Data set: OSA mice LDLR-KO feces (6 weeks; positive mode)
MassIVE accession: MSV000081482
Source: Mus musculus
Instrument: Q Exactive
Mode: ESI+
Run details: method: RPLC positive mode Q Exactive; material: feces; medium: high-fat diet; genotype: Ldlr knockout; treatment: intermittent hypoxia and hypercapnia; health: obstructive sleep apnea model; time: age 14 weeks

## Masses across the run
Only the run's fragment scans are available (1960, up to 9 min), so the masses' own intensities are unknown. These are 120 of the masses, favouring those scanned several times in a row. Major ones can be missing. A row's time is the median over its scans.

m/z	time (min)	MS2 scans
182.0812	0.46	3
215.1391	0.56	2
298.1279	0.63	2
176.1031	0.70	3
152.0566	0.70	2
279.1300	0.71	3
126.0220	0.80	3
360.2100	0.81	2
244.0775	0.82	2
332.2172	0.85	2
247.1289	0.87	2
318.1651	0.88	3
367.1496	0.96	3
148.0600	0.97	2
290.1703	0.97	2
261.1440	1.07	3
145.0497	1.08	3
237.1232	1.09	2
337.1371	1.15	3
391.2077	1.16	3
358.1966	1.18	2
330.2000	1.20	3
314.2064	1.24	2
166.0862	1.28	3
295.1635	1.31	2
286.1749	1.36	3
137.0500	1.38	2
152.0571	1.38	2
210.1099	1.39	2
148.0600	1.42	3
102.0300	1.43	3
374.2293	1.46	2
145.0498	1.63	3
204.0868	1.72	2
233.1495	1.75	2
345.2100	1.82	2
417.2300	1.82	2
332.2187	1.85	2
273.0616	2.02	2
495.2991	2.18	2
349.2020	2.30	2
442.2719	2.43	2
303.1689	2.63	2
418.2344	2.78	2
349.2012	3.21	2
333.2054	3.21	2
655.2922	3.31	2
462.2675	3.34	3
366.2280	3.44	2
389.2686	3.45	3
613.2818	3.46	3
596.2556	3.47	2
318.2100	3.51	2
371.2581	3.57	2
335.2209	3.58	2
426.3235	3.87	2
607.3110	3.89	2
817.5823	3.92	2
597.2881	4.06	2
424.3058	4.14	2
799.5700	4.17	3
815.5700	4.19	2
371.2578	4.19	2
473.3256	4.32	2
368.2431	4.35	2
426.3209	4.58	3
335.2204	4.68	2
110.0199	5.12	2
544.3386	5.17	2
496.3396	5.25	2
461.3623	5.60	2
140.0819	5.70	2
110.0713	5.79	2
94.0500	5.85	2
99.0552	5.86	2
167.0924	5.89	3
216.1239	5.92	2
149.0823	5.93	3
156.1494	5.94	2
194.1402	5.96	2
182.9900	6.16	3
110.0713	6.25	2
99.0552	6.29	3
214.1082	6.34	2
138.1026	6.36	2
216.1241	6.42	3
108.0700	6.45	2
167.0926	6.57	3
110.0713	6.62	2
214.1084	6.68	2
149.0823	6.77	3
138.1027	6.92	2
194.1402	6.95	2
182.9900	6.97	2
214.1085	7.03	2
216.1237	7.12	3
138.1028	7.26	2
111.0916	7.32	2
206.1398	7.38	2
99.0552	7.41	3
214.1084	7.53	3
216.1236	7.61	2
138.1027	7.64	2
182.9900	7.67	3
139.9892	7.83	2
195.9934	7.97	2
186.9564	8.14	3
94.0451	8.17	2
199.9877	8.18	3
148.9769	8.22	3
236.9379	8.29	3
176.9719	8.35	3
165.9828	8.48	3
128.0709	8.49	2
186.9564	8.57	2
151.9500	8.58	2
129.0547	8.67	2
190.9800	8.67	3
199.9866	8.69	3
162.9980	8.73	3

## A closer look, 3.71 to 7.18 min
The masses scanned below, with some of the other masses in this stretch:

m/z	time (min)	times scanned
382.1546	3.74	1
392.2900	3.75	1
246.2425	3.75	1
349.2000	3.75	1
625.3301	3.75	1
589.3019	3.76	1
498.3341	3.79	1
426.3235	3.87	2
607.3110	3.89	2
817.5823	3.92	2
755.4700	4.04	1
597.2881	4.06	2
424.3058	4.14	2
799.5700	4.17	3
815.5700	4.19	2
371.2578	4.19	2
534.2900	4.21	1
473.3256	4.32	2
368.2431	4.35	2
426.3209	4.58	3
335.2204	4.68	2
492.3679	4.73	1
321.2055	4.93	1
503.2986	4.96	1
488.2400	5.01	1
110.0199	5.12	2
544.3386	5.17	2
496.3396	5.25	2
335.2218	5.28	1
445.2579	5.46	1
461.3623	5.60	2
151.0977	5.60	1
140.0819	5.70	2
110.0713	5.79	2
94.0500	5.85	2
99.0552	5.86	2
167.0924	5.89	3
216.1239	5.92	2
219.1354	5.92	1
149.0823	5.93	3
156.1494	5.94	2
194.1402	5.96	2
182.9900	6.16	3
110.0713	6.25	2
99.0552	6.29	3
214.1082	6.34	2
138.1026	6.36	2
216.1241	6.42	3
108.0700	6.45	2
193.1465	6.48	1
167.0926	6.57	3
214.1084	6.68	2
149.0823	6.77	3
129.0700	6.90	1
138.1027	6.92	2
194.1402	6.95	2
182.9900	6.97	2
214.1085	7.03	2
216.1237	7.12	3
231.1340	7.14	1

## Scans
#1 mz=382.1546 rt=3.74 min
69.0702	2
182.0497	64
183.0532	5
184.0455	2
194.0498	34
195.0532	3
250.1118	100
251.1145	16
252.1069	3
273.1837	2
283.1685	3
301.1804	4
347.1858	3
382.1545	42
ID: [M+H]+ of C16H23N5O4S, probably CSc1nc(NCC=C(C)C)c2ncn(C3OC(CO)C(O)C3O)c2n1. Class: Purine nucleosides.
Structure candidates for C16H23N5O4S [M+H]+, most likely first:
CSc1nc(NCC=C(C)C)c2ncn(C3OC(CO)C(O)C3O)c2n1: 0.74
something else: 0.26
Peaks:
382.1545 = precursor
250.1118 = C11H16N5S+ (*n1cnc2c(NCC=C(C)C)nc(SC)nc21)

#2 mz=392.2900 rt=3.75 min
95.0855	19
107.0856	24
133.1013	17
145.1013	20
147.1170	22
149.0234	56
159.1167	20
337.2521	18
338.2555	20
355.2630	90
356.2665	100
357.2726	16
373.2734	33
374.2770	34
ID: Ion formula probably C24H39O4+. Class: Steroids and steroid derivatives. The selected precursor is its M+1 isotope peak.

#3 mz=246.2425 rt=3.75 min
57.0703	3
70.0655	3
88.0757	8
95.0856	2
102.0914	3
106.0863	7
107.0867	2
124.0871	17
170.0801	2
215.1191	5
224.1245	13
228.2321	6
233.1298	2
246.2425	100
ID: The ion is C14H32NO2+.

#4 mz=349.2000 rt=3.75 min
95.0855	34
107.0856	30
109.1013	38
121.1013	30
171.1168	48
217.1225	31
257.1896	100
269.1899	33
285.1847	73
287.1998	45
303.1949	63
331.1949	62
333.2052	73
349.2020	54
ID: Ion C20H29O5+, likely [M+H]+ of C20H28O5; structure open.
Structure candidates for C20H28O5 [M+H]+, most likely first:
Gibberellin A53, C=C1CC23CC1(O)CCC2C1(C)CCCC(C)(C(=O)O)C1C3C(=O)O: 0.05
Gibberellin A14, C=C1CC23CC1CCC2C1(C)CCC(O)C(C)(C(=O)O)C1C3C(=O)O: 0.04
CC1(C(=O)O)CCCC2(C)C1CCC1(C)C3=C(CCC12)C(=O)OC3O: 0.04
something else: 0.87
Peaks:
349.2020 = precursor
303.1949 = C19H27O3+ (loss of CH2O2)
287.1998 = C19H27O2+ (loss of CH2O3)
285.1847 = C19H25O2+ (loss of CH2O2 + H2O)
269.1899 = C19H25O+ (loss of CH4O4)
257.1896 = C18H25O+ (loss of C2H4O4)
217.1225 = C14H17O2+
171.1168 = C13H15+
121.1013 = C9H13+
109.1013 = C8H13+
107.0856 = C8H11+
95.0855 = C7H11+

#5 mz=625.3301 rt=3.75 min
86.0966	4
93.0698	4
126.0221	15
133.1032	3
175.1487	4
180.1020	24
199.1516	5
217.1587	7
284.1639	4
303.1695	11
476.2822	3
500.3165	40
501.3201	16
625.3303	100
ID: Low-mass fragments fit 93.0698 C7H9+, 86.0966 C5H12N+.

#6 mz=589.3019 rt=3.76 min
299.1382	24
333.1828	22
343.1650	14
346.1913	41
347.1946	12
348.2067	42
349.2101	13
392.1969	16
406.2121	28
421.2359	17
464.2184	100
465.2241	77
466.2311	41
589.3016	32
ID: Ion C33H41N4O6+, likely [M+H]+ of C33H40N4O6; structure open. Class: Tetrapyrroles and derivatives.
Structure candidates for C33H40N4O6 [M+H]+, most likely first:
CC=C1C(=CC2=NC(=Cc3[nH]c(CC4NC(=O)C(CC)=C4C)c(C)c3CCC(=O)O)C(CCC(=O)O)=C2C)NC(=O)C1C (in silico): 0.13
something else: 0.87
Peaks:
589.3016 = precursor
466.2311 = C26H32N3O5+
465.2241 = C28H33O6+
406.2121 = C24H28N3O3+
392.1969 = C23H26N3O3+
348.2067 = C22H26N3O+
346.1913 = C22H24N3O+
343.1650 = C19H23N2O4+
299.1382 = C17H19N2O3+

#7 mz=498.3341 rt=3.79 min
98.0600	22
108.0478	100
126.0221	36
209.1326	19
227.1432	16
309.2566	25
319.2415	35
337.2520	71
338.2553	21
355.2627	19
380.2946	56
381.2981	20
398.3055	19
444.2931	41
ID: Unassigned.

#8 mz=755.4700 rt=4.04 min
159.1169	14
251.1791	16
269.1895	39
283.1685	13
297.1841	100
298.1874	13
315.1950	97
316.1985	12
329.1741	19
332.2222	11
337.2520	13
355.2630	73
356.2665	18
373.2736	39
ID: Low-mass fragments fit 159.1169 C12H15+.

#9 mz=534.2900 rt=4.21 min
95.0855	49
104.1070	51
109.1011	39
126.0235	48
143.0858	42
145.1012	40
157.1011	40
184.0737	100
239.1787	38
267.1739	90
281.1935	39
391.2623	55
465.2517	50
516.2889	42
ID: Low-mass fragments fit 157.1011 C12H13+, 145.1012 C11H13+, 143.0858 C11H11+, 109.1011 C8H13+, 104.1070 C5H14NO+, 95.0855 C7H11+. Often a marker: 104.1070 (choline); isomers are possible.

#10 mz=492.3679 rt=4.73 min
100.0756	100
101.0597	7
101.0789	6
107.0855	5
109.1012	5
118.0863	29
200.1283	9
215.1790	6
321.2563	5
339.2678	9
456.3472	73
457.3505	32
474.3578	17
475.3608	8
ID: Likely Val-DCA, CC(C)C(NC(=O)CCC(C)C1CCC2C3CCC4CC(O)CCC4(C)C3CC(O)C12C)C(=O)O or a close isomer (C29H49NO5, [M+H]+). Class: Steroids and steroid derivatives.
Peaks:
474.3578 = C29H48NO4+ (loss of H2O)
456.3472 = C29H46NO3+ (loss of 2 H2O)
215.1790 = C16H23+
200.1283 = C10H18NO3+
118.0863 = C5H12NO2+
109.1012 = C8H13+
107.0855 = C8H11+
101.0597 = C5H9O2+
100.0756 = C5H10NO+

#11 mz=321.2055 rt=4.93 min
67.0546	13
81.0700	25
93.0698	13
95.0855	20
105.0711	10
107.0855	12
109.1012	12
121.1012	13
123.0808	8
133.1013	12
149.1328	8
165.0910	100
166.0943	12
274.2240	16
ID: Tentatively 5'-Carboxy-alpha-chromanol, Cc1c(C)c2c(c(C)c1O)CCC(C)(CCCC(C)C(=O)O)O2 (C19H28O4, [M+H]+).
Structure candidates for C19H28O4 [M+H]+, most likely first:
5'-Carboxy-alpha-chromanol, Cc1c(C)c2c(c(C)c1O)CCC(C)(CCCC(C)C(=O)O)O2: 0.55
Cc1c(C)c2c(c(C)c1O)CCC(C)(CCC(=O)OC(C)C)O2: 0.10
something else: 0.35
Peaks:
165.0910 = C10H13O2+
149.1328 = C11H17+
133.1013 = C10H13+
123.0808 = C8H11O+
121.1012 = C9H13+
109.1012 = C8H13+
107.0855 = C8H11+
105.0711 = C8H9+
95.0855 = C7H11+
93.0698 = C7H9+
81.0700 = C6H9+
67.0546 = C5H7+

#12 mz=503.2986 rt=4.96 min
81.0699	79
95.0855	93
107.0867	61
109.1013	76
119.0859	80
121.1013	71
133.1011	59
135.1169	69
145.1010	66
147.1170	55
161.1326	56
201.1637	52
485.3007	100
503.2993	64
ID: Low-mass fragments fit 161.1326 C12H17+, 147.1170 C11H15+, 145.1010 C11H13+, 135.1169 C10H15+, 133.1011 C10H13+, 121.1013 C9H13+, 119.0859 C9H11+, 109.1013 C8H13+, 107.0867 C8H11+, 95.0855 C7H11+, 81.0699 C6H9+.

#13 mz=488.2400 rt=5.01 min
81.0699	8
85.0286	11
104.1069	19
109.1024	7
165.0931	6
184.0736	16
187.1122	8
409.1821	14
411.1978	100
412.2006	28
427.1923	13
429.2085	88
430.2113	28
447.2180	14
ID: Low-mass fragments fit 109.1024 C8H13+, 104.1069 C5H14NO+, 85.0286 C4H5O2+, 81.0699 C6H9+. Often a marker: 104.1069 (choline); isomers are possible. Tentative formulas, best first: C30H34NO5+ 0.08.

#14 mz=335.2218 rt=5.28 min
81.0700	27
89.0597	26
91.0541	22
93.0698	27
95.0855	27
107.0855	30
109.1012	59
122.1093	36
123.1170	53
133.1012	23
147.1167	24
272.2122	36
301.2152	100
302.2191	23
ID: Ion C20H31O4+, likely [M+H]+ of C20H30O4; structure open.
Structure candidates for C20H30O4 [M+H]+, most likely first:
9,13-Epidioxy-8(14)-abieten-18-oic acid, CC(C)C12C=C3CCC4C(C)(C(=O)O)CCCC4(C)C3(CC1)OO2: 0.12
CC(C)(OO)C1=CC2=CCC3C(C)(C(=O)O)CCCC3(C)C2CC1: 0.05
CC(C)C1=CC23CCC4C(C)(C(=O)O)CCCC4(C)C2CC1OO3: 0.04
something else: 0.79
Peaks:
147.1167 = C11H15+
133.1012 = C10H13+
123.1170 = C9H15+
109.1012 = C8H13+
107.0855 = C8H11+
95.0855 = C7H11+
93.0698 = C7H9+
91.0541 = C7H7+
81.0700 = C6H9+

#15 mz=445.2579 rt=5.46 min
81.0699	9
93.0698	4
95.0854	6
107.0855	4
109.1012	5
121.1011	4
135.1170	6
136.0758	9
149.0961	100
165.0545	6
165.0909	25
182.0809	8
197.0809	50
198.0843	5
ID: Ion formula probably C26H37O6+.
Peaks:
197.0809 = C10H13O4+
165.0909 = C10H13O2+
165.0545 = C9H9O3+
149.0961 = C10H13O+
135.1170 = C10H15+
109.1012 = C8H13+
107.0855 = C8H11+
95.0854 = C7H11+
93.0698 = C7H9+
81.0699 = C6H9+

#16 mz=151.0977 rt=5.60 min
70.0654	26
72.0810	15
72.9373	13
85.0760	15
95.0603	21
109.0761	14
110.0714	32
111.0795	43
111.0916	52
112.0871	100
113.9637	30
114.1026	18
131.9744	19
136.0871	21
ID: Ion formula probably C7H11N4+.
Peaks:
112.0871 = C5H10N3+ (loss of C2HN)
111.0916 = C6H11N2+ (loss of CN2)
110.0714 = C5H8N3+ (loss of C2H3N)
109.0761 = C6H9N2+ (loss of CH2N2)
95.0603 = C5H7N2+ (loss of C2H4N2)
85.0760 = C4H9N2+ (loss of C3H2N2)
70.0654 = C4H8N+ (loss of C3H3N3)

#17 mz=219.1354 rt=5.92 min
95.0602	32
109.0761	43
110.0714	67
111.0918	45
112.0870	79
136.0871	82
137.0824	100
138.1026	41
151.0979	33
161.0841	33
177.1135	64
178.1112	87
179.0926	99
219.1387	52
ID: Possibly a dimer of the ion at 110.0714. Low-mass fragments fit 111.0918 C6H11N2+.

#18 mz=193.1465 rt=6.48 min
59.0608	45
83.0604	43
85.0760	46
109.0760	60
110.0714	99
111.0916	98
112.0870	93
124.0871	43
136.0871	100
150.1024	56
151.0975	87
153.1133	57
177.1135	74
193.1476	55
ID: Low-mass fragments fit 111.0916 C6H11N2+, 109.0760 C6H9N2+, 85.0760 C4H9N2+, 83.0604 C4H7N2+, 59.0608 C2H7N2+.

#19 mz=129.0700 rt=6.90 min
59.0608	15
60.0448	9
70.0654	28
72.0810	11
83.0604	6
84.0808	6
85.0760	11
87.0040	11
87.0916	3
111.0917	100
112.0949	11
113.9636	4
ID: No annotation.

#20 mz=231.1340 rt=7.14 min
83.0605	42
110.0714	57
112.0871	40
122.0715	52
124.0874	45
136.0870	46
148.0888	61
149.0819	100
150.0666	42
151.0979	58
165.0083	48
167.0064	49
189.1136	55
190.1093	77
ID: Low-mass fragments fit 83.0605 C4H7N2+.

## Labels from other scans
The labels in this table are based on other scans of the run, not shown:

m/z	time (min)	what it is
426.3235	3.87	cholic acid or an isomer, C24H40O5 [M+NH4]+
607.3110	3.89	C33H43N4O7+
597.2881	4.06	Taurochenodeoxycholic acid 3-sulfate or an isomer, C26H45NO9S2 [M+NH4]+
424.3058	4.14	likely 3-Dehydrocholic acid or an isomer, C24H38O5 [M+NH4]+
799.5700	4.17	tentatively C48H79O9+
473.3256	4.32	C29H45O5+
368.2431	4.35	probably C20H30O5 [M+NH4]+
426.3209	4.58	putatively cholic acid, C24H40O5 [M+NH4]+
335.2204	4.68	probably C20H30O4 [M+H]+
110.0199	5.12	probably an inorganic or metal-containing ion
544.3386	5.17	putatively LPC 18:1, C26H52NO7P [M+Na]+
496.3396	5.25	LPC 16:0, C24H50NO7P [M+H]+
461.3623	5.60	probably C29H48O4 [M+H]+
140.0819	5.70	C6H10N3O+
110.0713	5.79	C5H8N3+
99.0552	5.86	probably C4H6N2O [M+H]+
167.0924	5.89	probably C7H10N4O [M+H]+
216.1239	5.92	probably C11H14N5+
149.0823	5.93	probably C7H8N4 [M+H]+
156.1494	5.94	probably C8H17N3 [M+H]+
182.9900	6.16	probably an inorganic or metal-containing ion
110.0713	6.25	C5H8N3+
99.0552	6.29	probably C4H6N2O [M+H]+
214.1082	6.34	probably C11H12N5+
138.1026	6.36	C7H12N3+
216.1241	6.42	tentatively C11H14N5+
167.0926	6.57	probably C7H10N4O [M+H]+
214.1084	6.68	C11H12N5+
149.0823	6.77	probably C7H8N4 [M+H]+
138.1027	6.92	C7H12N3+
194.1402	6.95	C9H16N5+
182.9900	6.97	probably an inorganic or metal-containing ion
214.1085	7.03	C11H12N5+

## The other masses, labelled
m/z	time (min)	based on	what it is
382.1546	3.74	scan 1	likely CSc1nc(NCC=C(C)C)c2ncn(C3OC(CO)C(O)C3O)c2n1, C16H23N5O4S [M+H]+
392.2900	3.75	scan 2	perhaps an isotope peak of C24H39O4+
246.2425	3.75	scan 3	probably C14H32NO2+
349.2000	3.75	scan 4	probably C20H28O5 [M+H]+
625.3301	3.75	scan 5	unknown
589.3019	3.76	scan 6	probably C33H40N4O6 [M+H]+
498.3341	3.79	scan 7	unknown
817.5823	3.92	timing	probably [2M+H]+ of the molecule that gives 426.3235 (cholic acid or an isomer)
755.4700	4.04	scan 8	unknown
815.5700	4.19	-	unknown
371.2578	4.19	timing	probably [M+H-2H2O]+ of the molecule that gives 424.3058 (likely 3-Dehydrocholic acid or an isomer)
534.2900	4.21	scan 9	unknown
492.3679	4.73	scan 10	likely Val-DCA or an isomer, C29H49NO5 [M+H]+
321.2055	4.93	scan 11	tentatively 5'-Carboxy-alpha-chromanol, C19H28O4 [M+H]+
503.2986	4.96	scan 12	unknown
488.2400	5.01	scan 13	unknown
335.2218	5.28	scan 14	probably C20H30O4 [M+H]+
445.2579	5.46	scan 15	tentatively C26H37O6+
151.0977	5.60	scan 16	tentatively C7H11N4+
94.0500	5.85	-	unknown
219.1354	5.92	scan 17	unknown
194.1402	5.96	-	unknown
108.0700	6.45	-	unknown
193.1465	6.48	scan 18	unknown
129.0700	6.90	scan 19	unknown
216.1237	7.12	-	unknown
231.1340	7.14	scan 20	unknown

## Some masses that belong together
- At 3.87 min, 2 masses probably come from one molecule, cholic acid or an isomer (C24H40O5): 426.3235 [M+NH4]+ and 817.5823 [2M+H]+.
- At 4.14 min, 2 masses probably come from one molecule, likely 3-Dehydrocholic acid or an isomer (C24H38O5): 424.3058 [M+NH4]+ and 371.2578 [M+H-2H2O]+.